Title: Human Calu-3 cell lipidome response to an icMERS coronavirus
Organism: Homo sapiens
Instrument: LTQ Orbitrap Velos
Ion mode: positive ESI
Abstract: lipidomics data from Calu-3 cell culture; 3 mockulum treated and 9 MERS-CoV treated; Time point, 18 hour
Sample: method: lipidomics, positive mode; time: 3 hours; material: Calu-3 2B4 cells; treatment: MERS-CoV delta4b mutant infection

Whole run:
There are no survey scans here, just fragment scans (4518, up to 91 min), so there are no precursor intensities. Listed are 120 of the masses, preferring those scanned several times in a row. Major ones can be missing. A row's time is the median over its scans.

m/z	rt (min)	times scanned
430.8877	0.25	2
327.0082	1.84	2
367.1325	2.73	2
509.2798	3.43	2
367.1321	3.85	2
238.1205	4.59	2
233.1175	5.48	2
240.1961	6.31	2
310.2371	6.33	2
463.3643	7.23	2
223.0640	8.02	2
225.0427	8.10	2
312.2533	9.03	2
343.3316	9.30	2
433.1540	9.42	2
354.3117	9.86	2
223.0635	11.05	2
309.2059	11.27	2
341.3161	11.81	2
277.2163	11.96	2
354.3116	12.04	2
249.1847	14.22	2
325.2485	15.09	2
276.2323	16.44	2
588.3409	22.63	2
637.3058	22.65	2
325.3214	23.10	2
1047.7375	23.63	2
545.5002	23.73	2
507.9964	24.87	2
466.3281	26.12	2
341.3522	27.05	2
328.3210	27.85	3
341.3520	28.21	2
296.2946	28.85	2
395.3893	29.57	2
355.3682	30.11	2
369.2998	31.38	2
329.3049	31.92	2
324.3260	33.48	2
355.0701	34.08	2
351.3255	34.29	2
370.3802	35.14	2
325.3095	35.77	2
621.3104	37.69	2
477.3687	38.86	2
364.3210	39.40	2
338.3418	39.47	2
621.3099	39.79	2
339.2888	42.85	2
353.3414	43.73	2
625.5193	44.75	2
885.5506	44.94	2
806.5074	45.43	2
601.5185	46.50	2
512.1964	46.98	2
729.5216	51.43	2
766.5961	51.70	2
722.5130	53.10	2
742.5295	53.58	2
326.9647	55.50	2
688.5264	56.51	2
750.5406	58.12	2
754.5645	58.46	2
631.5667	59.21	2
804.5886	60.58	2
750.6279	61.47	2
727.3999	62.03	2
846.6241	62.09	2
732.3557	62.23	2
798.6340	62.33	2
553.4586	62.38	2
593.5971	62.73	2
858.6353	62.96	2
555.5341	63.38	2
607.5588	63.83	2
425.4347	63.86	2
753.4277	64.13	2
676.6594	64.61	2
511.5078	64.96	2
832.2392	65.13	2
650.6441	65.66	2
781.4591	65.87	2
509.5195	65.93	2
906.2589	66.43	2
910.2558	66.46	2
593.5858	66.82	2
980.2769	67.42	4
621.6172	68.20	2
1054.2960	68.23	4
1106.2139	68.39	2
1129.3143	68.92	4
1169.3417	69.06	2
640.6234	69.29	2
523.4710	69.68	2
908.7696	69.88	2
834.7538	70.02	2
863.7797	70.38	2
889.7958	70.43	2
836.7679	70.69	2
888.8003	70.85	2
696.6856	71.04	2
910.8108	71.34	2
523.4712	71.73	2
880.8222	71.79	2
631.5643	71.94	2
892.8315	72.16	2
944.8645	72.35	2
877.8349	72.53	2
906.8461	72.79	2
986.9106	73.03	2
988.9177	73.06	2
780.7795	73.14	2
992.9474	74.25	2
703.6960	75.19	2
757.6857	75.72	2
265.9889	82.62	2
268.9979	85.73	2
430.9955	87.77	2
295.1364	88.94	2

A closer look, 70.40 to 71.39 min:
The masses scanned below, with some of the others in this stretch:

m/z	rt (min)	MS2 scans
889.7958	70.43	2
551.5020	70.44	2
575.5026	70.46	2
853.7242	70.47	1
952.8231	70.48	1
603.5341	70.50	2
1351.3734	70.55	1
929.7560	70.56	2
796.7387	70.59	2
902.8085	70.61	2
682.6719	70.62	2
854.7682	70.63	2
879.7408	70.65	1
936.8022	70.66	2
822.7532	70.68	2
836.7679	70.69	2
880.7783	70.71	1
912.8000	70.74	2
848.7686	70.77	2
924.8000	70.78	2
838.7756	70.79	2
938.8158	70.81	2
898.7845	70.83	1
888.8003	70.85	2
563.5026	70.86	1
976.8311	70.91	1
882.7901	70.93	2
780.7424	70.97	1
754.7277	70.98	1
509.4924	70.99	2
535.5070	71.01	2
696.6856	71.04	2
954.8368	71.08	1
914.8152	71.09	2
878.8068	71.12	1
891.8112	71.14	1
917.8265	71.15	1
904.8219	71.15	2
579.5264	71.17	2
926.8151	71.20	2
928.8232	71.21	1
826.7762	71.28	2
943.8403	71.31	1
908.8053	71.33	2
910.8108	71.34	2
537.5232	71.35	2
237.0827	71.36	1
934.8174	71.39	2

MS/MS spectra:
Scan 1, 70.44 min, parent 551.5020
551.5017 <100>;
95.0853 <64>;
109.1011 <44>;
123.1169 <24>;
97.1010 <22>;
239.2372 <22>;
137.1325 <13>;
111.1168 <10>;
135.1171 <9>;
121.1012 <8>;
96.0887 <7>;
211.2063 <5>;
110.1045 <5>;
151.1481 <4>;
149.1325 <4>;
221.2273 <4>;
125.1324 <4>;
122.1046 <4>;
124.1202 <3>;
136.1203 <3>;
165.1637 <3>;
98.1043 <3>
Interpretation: Tentative composition C35H67O4+. This scan alone may not settle the call.
Peak formulas, by exact mass:
551.5017 C35H67O4+ precursor
239.2372 C16H31O+
221.2273 C16H29+
211.2063 C14H27O+
165.1637 C12H21+
151.1481 C11H19+
149.1325 C11H17+
137.1325 C10H17+
135.1171 C10H15+
125.1324 C9H17+
123.1169 C9H15+
121.1012 C9H13+
111.1168 C8H15+
109.1011 C8H13+
97.1010 C7H13+
95.0853 C7H11+

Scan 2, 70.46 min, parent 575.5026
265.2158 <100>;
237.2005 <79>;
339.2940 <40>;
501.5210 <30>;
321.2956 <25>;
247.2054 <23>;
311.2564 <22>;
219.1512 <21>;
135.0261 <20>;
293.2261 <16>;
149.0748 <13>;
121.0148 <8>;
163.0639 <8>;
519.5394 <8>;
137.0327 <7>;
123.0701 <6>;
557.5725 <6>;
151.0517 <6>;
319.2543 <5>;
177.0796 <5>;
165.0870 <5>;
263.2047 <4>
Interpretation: Tentative composition C37H67O4+. This scan alone may not settle the call.

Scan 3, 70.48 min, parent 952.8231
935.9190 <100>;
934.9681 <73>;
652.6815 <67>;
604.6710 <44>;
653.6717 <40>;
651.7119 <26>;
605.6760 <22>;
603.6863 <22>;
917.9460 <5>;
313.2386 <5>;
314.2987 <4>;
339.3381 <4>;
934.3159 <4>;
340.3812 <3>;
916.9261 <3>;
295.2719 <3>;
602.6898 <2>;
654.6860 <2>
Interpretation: Tentative composition C61H108NO6+. The selected precursor is its M+2 isotope peak.

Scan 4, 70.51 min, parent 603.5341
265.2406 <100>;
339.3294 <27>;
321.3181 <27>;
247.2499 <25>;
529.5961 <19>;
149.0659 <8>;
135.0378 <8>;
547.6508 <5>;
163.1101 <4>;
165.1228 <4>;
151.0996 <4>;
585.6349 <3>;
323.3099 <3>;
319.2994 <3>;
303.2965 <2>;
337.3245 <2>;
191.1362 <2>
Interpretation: Tentative composition C39H71O4+.

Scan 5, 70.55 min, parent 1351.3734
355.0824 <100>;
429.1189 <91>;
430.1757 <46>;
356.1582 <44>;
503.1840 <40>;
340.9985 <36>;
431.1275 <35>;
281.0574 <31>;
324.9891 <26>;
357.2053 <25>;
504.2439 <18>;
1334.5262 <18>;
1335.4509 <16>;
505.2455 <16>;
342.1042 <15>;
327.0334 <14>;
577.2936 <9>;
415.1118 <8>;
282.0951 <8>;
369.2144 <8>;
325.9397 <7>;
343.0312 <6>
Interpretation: Likely siloxane background ion. This scan alone may not settle the call.

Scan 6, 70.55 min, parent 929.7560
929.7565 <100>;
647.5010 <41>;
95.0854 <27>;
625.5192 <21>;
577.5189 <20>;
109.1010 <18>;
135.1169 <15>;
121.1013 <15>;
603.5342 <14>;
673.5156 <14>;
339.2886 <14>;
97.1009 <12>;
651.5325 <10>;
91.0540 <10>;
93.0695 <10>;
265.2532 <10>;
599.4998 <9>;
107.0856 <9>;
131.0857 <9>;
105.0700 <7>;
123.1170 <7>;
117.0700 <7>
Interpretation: Tentative composition C59H102NaO6+.
Peak formulas, by exact mass:
929.7565 C59H102NaO6+ precursor
673.5156 C43H70NaO4+
647.5010 C41H68NaO4+
599.4998 C37H68NaO4+
339.2886 C21H39O3+
265.2532 C18H33O+
135.1169 C10H15+
131.0857 C10H11+
123.1170 C9H15+
121.1013 C9H13+
117.0700 C9H9+
109.1010 C8H13+
107.0856 C8H11+
105.0700 C8H9+
97.1009 C7H13+
95.0854 C7H11+
93.0695 C7H9+
91.0540 C7H7+

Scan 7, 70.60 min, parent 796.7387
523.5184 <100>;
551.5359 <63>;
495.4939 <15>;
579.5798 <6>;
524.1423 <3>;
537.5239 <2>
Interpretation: Composition C49H98NO6+; not identified further. This scan alone may not settle the call.

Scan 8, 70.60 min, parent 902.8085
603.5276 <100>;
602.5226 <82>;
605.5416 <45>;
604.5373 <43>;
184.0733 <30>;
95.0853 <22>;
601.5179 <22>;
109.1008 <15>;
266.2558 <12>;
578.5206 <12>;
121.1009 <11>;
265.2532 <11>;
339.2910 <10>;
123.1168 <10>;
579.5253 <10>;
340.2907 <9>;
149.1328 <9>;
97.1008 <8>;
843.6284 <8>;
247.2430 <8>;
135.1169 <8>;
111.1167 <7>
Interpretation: Low-mass fragments fit 149.1328 C11H17+, 135.1169 C10H15+, 123.1168 C9H15+, 121.1009 C9H13+, 111.1167 C8H15+, 109.1008 C8H13+, 97.1008 C7H13+, 95.0853 C7H11+. Formula: undetermined. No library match.

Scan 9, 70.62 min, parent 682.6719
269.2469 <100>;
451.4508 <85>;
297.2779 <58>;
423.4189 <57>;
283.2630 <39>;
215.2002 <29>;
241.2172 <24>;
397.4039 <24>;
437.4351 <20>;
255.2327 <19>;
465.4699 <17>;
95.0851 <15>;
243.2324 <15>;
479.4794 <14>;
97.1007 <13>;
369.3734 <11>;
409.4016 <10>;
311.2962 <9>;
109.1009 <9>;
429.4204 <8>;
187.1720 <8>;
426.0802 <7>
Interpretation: C43H88NO4+; most likely C43H84O4 as [M+NH4]+. No structure assigned.
Peak formulas, by exact mass:
451.4508 C30H59O2+
437.4351 C29H57O2+
423.4189 C28H55O2+
397.4039 C26H53O2+
369.3734 C24H49O2+
297.2779 C19H37O2+
283.2630 C18H35O2+
269.2469 C17H33O2+
255.2327 C16H31O2+
243.2324 C15H31O2+
241.2172 C15H29O2+
215.2002 C13H27O2+
109.1009 C8H13+
97.1007 C7H13+
95.0851 C7H11+

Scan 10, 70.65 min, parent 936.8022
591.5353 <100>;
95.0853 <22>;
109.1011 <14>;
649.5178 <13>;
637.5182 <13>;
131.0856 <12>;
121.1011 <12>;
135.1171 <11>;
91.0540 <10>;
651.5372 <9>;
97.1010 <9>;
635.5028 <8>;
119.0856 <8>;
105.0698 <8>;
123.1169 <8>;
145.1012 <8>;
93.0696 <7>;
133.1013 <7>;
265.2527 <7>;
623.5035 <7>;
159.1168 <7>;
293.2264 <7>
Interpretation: Level 3: TG 57:7 | C60H102O6 | [M+NH4]+.
Peak formulas, by exact mass:
651.5372 C43H71O4+
649.5178 C43H69O4+
637.5182 C42H69O4+
635.5028 C42H67O4+
623.5035 C41H67O4+
591.5353 C38H71O4+
293.2264 C22H29+
265.2527 C18H33O+
159.1168 C12H15+
145.1012 C11H13+
135.1171 C10H15+
133.1013 C10H13+
131.0856 C10H11+
123.1169 C9H15+
121.1011 C9H13+
119.0856 C9H11+
109.1011 C8H13+
105.0698 C8H9+
97.1010 C7H13+
95.0853 C7H11+
93.0696 C7H9+
91.0540 C7H7+

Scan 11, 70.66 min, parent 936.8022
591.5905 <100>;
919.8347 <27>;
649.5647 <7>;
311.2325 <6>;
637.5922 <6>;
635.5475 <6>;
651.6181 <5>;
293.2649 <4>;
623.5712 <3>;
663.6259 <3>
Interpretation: Tentative composition C60H106NO6+.

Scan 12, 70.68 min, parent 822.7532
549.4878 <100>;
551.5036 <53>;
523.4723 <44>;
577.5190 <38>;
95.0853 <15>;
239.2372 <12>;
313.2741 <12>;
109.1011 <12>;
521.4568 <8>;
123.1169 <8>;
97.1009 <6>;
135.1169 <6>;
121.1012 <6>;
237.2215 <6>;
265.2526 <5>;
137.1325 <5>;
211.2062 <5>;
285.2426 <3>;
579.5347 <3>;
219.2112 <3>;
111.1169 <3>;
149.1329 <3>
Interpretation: triacylglycerol; TG 48:1; C51H96O6; [M+NH4]+.
Peak formulas, by exact mass:
577.5190 C37H69O4+
551.5036 C35H67O4+
549.4878 C35H65O4+
523.4723 C33H63O4+
521.4568 C33H61O4+
313.2741 C19H37O3+
265.2526 C18H33O+
239.2372 C16H31O+
237.2215 C16H29O+
211.2062 C14H27O+
137.1325 C10H17+
135.1169 C10H15+
123.1169 C9H15+
121.1012 C9H13+
109.1011 C8H13+
97.1009 C7H13+
95.0853 C7H11+

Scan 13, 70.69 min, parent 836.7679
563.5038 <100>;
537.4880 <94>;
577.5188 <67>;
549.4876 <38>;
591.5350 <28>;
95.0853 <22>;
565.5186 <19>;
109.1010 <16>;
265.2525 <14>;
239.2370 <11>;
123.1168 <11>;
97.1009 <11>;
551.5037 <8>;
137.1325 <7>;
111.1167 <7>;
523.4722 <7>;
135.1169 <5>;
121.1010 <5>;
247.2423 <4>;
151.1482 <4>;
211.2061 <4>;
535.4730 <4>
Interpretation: triacylglycerol; TG 49:1; C52H98O6; [M+NH4]+.
Peak formulas, by exact mass:
591.5350 C38H71O4+
577.5188 C37H69O4+
565.5186 C36H69O4+
563.5038 C36H67O4+
551.5037 C35H67O4+
549.4876 C35H65O4+
537.4880 C34H65O4+
523.4722 C33H63O4+
265.2525 C18H33O+
247.2423 C18H31+
239.2370 C16H31O+
137.1325 C10H17+
135.1169 C10H15+
123.1168 C9H15+
121.1010 C9H13+
111.1167 C8H15+
109.1010 C8H13+
97.1009 C7H13+
95.0853 C7H11+

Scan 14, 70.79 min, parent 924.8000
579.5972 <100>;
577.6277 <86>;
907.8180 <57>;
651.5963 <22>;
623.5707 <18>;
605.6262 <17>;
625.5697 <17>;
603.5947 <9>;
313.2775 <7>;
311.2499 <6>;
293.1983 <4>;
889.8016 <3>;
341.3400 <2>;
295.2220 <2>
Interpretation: Tentative composition C59H106NO6+.
Peak formulas, by exact mass:
651.5963 C44H77NO2+•
577.6277 C40H81O+

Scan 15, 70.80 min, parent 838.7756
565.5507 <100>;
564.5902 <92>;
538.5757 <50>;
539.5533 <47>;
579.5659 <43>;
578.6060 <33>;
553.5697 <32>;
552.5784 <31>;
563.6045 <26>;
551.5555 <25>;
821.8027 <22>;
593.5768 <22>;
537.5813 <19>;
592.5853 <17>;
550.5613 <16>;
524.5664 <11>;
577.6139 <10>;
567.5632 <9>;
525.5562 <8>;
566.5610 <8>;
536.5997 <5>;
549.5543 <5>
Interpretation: Tentative composition C52H102NO6+. The selected precursor is its M+2 isotope peak.

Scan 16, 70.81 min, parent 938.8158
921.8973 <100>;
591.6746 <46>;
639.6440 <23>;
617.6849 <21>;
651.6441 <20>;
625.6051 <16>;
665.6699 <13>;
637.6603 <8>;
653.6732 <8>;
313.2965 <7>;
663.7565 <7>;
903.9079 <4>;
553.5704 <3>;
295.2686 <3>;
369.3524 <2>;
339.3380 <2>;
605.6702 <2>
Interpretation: Tentative composition C60H108NO6+.

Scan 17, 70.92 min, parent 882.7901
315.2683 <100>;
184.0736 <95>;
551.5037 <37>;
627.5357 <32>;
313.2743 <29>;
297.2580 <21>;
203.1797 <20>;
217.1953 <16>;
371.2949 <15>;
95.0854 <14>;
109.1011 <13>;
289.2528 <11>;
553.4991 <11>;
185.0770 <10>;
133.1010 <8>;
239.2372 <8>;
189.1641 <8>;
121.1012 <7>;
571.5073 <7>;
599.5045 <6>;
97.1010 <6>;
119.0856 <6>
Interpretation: Low-mass fragments fit 133.1010 C10H13+, 121.1012 C9H13+, 119.0856 C9H11+, 109.1011 C8H13+, 97.1010 C7H13+, 95.0854 C7H11+. Formula: undetermined. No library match.

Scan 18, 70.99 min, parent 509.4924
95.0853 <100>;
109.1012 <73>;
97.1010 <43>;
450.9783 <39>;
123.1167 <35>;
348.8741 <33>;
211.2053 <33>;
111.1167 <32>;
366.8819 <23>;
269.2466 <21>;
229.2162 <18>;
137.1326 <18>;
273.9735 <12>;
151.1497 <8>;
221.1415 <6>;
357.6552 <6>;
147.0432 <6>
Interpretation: Tentative formulas, best first: C33H65O3+, score 0.85. Top candidate: [M+H]+ of C33H64O3. If C33H65O3+: fragment formulas: 269.2466 C17H33O2+, 229.2162 C14H29O2+, 211.2053 C14H27O+, 137.1326 C10H17+, 123.1167 C9H15+, 111.1167 C8H15+, 109.1012 C8H13+, 97.1010 C7H13+, 95.0853 C7H11+. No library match.

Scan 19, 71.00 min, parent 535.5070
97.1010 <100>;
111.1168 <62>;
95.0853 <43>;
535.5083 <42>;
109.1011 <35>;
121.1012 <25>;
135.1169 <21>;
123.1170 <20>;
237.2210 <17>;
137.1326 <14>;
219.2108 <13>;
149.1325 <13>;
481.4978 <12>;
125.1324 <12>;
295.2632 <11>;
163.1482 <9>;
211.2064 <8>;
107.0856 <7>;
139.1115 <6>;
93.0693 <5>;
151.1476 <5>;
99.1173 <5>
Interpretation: Tentative composition C35H67O3+.
Peak formulas, by exact mass:
535.5083 C35H67O3+ precursor
481.4978 C32H65O2+ loss of C3H2O
295.2632 C19H35O2+
237.2210 C16H29O+
219.2108 C16H27+
211.2064 C14H27O+
163.1482 C12H19+
151.1476 C11H19+
149.1325 C11H17+
139.1115 C9H15O+
137.1326 C10H17+
135.1169 C10H15+
125.1324 C9H17+
123.1170 C9H15+
121.1012 C9H13+
111.1168 C8H15+
109.1011 C8H13+
107.0856 C8H11+
99.1173 C7H15+
97.1010 C7H13+
95.0853 C7H11+
93.0693 C7H9+

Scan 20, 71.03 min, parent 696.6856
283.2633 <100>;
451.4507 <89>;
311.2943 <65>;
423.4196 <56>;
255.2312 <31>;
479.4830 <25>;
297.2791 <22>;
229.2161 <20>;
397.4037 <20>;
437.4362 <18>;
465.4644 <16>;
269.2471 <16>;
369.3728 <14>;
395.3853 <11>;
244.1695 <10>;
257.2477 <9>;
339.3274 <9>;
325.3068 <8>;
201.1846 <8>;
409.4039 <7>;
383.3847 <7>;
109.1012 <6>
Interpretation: Tentatively dinonadecan-9-yl hexanedioate, CCCCCCCCCCC(CCCCCCCC)OC(=O)CCCCC(=O)OC(CCCCCCCC)CCCCCCCCCC or a related isomer (C44H86O4, [M+NH4]+). Class: Fatty Acyls.
Peak formulas, by exact mass:
479.4830 C32H63O2+
451.4507 C30H59O2+
437.4362 C29H57O2+
423.4196 C28H55O2+
409.4039 C27H53O2+
397.4037 C26H53O2+
369.3728 C24H49O2+
311.2943 C20H39O2+
297.2791 C19H37O2+
283.2633 C18H35O2+
269.2471 C17H33O2+
257.2477 C16H33O2+
255.2312 C16H31O2+
229.2161 C14H29O2+
201.1846 C12H25O2+
109.1012 C8H13+

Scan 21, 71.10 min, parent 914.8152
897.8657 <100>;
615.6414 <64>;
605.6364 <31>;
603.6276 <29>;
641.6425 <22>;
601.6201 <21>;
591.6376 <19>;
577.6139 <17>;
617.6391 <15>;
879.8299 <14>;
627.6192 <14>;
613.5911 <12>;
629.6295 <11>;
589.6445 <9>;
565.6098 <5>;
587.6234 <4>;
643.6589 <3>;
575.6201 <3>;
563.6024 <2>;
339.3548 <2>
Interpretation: Tentative composition C58H108NO6+.

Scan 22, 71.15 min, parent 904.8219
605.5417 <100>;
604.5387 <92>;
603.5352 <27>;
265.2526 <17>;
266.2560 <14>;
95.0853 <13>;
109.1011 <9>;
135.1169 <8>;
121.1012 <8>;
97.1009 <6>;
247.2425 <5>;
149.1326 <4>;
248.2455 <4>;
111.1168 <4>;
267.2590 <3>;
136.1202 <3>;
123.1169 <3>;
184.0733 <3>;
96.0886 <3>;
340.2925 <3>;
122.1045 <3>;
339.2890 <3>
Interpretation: Tentative composition C57H108NO6+. The selected precursor is its M+2 isotope peak.

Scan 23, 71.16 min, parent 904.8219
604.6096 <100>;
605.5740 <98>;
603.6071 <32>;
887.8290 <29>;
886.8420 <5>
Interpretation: Tentative composition C57H108NO6+. The selected precursor is its M+2 isotope peak.

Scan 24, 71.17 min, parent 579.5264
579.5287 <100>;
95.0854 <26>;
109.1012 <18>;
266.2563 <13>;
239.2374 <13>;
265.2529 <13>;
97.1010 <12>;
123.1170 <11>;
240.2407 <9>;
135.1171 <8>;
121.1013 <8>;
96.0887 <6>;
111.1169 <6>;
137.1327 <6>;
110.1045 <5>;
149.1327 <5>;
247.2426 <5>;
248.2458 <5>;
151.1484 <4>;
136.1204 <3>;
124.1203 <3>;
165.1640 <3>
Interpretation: Low-mass fragments fit 165.1640 C12H21+, 151.1484 C11H19+, 149.1327 C11H17+, 137.1327 C10H17+, 135.1171 C10H15+, 123.1170 C9H15+, 121.1013 C9H13+, 111.1169 C8H15+, 109.1012 C8H13+, 97.1010 C7H13+, 95.0854 C7H11+. Formula: undetermined. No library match.

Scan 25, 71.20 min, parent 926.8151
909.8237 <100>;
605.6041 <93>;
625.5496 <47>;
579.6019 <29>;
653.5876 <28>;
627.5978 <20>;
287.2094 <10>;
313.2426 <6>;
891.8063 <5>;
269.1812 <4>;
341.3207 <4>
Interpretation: Composition C59H108NO6+; not identified further. This scan alone may not settle the call.

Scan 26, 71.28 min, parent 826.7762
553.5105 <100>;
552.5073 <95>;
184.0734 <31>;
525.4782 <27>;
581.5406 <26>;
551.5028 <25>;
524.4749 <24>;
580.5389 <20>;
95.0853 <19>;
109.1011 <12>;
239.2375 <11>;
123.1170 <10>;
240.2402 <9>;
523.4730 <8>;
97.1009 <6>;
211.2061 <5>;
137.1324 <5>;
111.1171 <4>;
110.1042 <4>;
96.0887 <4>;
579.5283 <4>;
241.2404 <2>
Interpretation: Low-mass fragments fit 123.1170 C9H15+, 109.1011 C8H13+, 97.1009 C7H13+, 95.0853 C7H11+. Formula: undetermined. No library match.

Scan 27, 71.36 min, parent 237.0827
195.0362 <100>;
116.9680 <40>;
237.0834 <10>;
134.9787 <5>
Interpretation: Likely inorganic or metal-containing ion.

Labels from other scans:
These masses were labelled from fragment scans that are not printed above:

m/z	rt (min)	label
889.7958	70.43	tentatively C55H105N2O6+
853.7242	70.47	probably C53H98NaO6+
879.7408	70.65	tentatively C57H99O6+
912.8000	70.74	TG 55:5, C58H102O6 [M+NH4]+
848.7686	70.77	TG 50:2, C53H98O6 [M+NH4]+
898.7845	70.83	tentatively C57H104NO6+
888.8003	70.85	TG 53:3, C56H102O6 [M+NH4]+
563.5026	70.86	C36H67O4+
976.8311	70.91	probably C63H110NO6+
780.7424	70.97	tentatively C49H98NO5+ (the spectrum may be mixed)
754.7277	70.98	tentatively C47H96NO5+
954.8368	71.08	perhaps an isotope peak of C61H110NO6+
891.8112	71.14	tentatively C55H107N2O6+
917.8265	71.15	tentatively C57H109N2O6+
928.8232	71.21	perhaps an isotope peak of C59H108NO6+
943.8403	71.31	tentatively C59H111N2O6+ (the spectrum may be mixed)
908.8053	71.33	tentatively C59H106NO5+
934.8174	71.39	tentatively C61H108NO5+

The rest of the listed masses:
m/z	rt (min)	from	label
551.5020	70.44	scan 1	tentatively C35H67O4+
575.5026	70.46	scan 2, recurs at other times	tentatively C37H67O4+ (perhaps background, or a peak's tail)
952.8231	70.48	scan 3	perhaps an isotope peak of C61H108NO6+
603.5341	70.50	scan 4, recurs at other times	tentatively C39H71O4+ (perhaps background, or a peak's tail)
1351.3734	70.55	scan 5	probably a siloxane background ion
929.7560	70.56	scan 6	tentatively C59H102NaO6+
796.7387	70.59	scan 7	probably C49H98NO6+
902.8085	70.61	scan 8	unknown
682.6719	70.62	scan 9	probably C43H84O4 [M+NH4]+
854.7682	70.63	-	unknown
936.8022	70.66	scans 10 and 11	TG 57:7, C60H102O6 [M+NH4]+
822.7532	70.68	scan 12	TG 48:1, C51H96O6 [M+NH4]+
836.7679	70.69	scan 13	TG 49:1, C52H98O6 [M+NH4]+
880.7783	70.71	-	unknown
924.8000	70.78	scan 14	tentatively C59H106NO6+
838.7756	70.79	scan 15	perhaps an isotope peak of C52H102NO6+
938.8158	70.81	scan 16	tentatively C60H108NO6+
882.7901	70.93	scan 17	unknown
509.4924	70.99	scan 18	unknown
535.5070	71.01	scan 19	tentatively C35H67O3+
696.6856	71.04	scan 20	tentatively dinonadecan-9-yl hexanedioate or an isomer, C44H86O4 [M+NH4]+
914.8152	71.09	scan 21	tentatively C58H108NO6+
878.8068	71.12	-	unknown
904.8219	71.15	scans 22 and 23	perhaps an isotope peak of C57H108NO6+
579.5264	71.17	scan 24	unknown
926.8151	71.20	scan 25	probably C59H108NO6+
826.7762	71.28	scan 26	unknown
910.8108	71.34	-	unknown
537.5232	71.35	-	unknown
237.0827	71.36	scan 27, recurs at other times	probably an inorganic or metal-containing ion (perhaps background, or a peak's tail)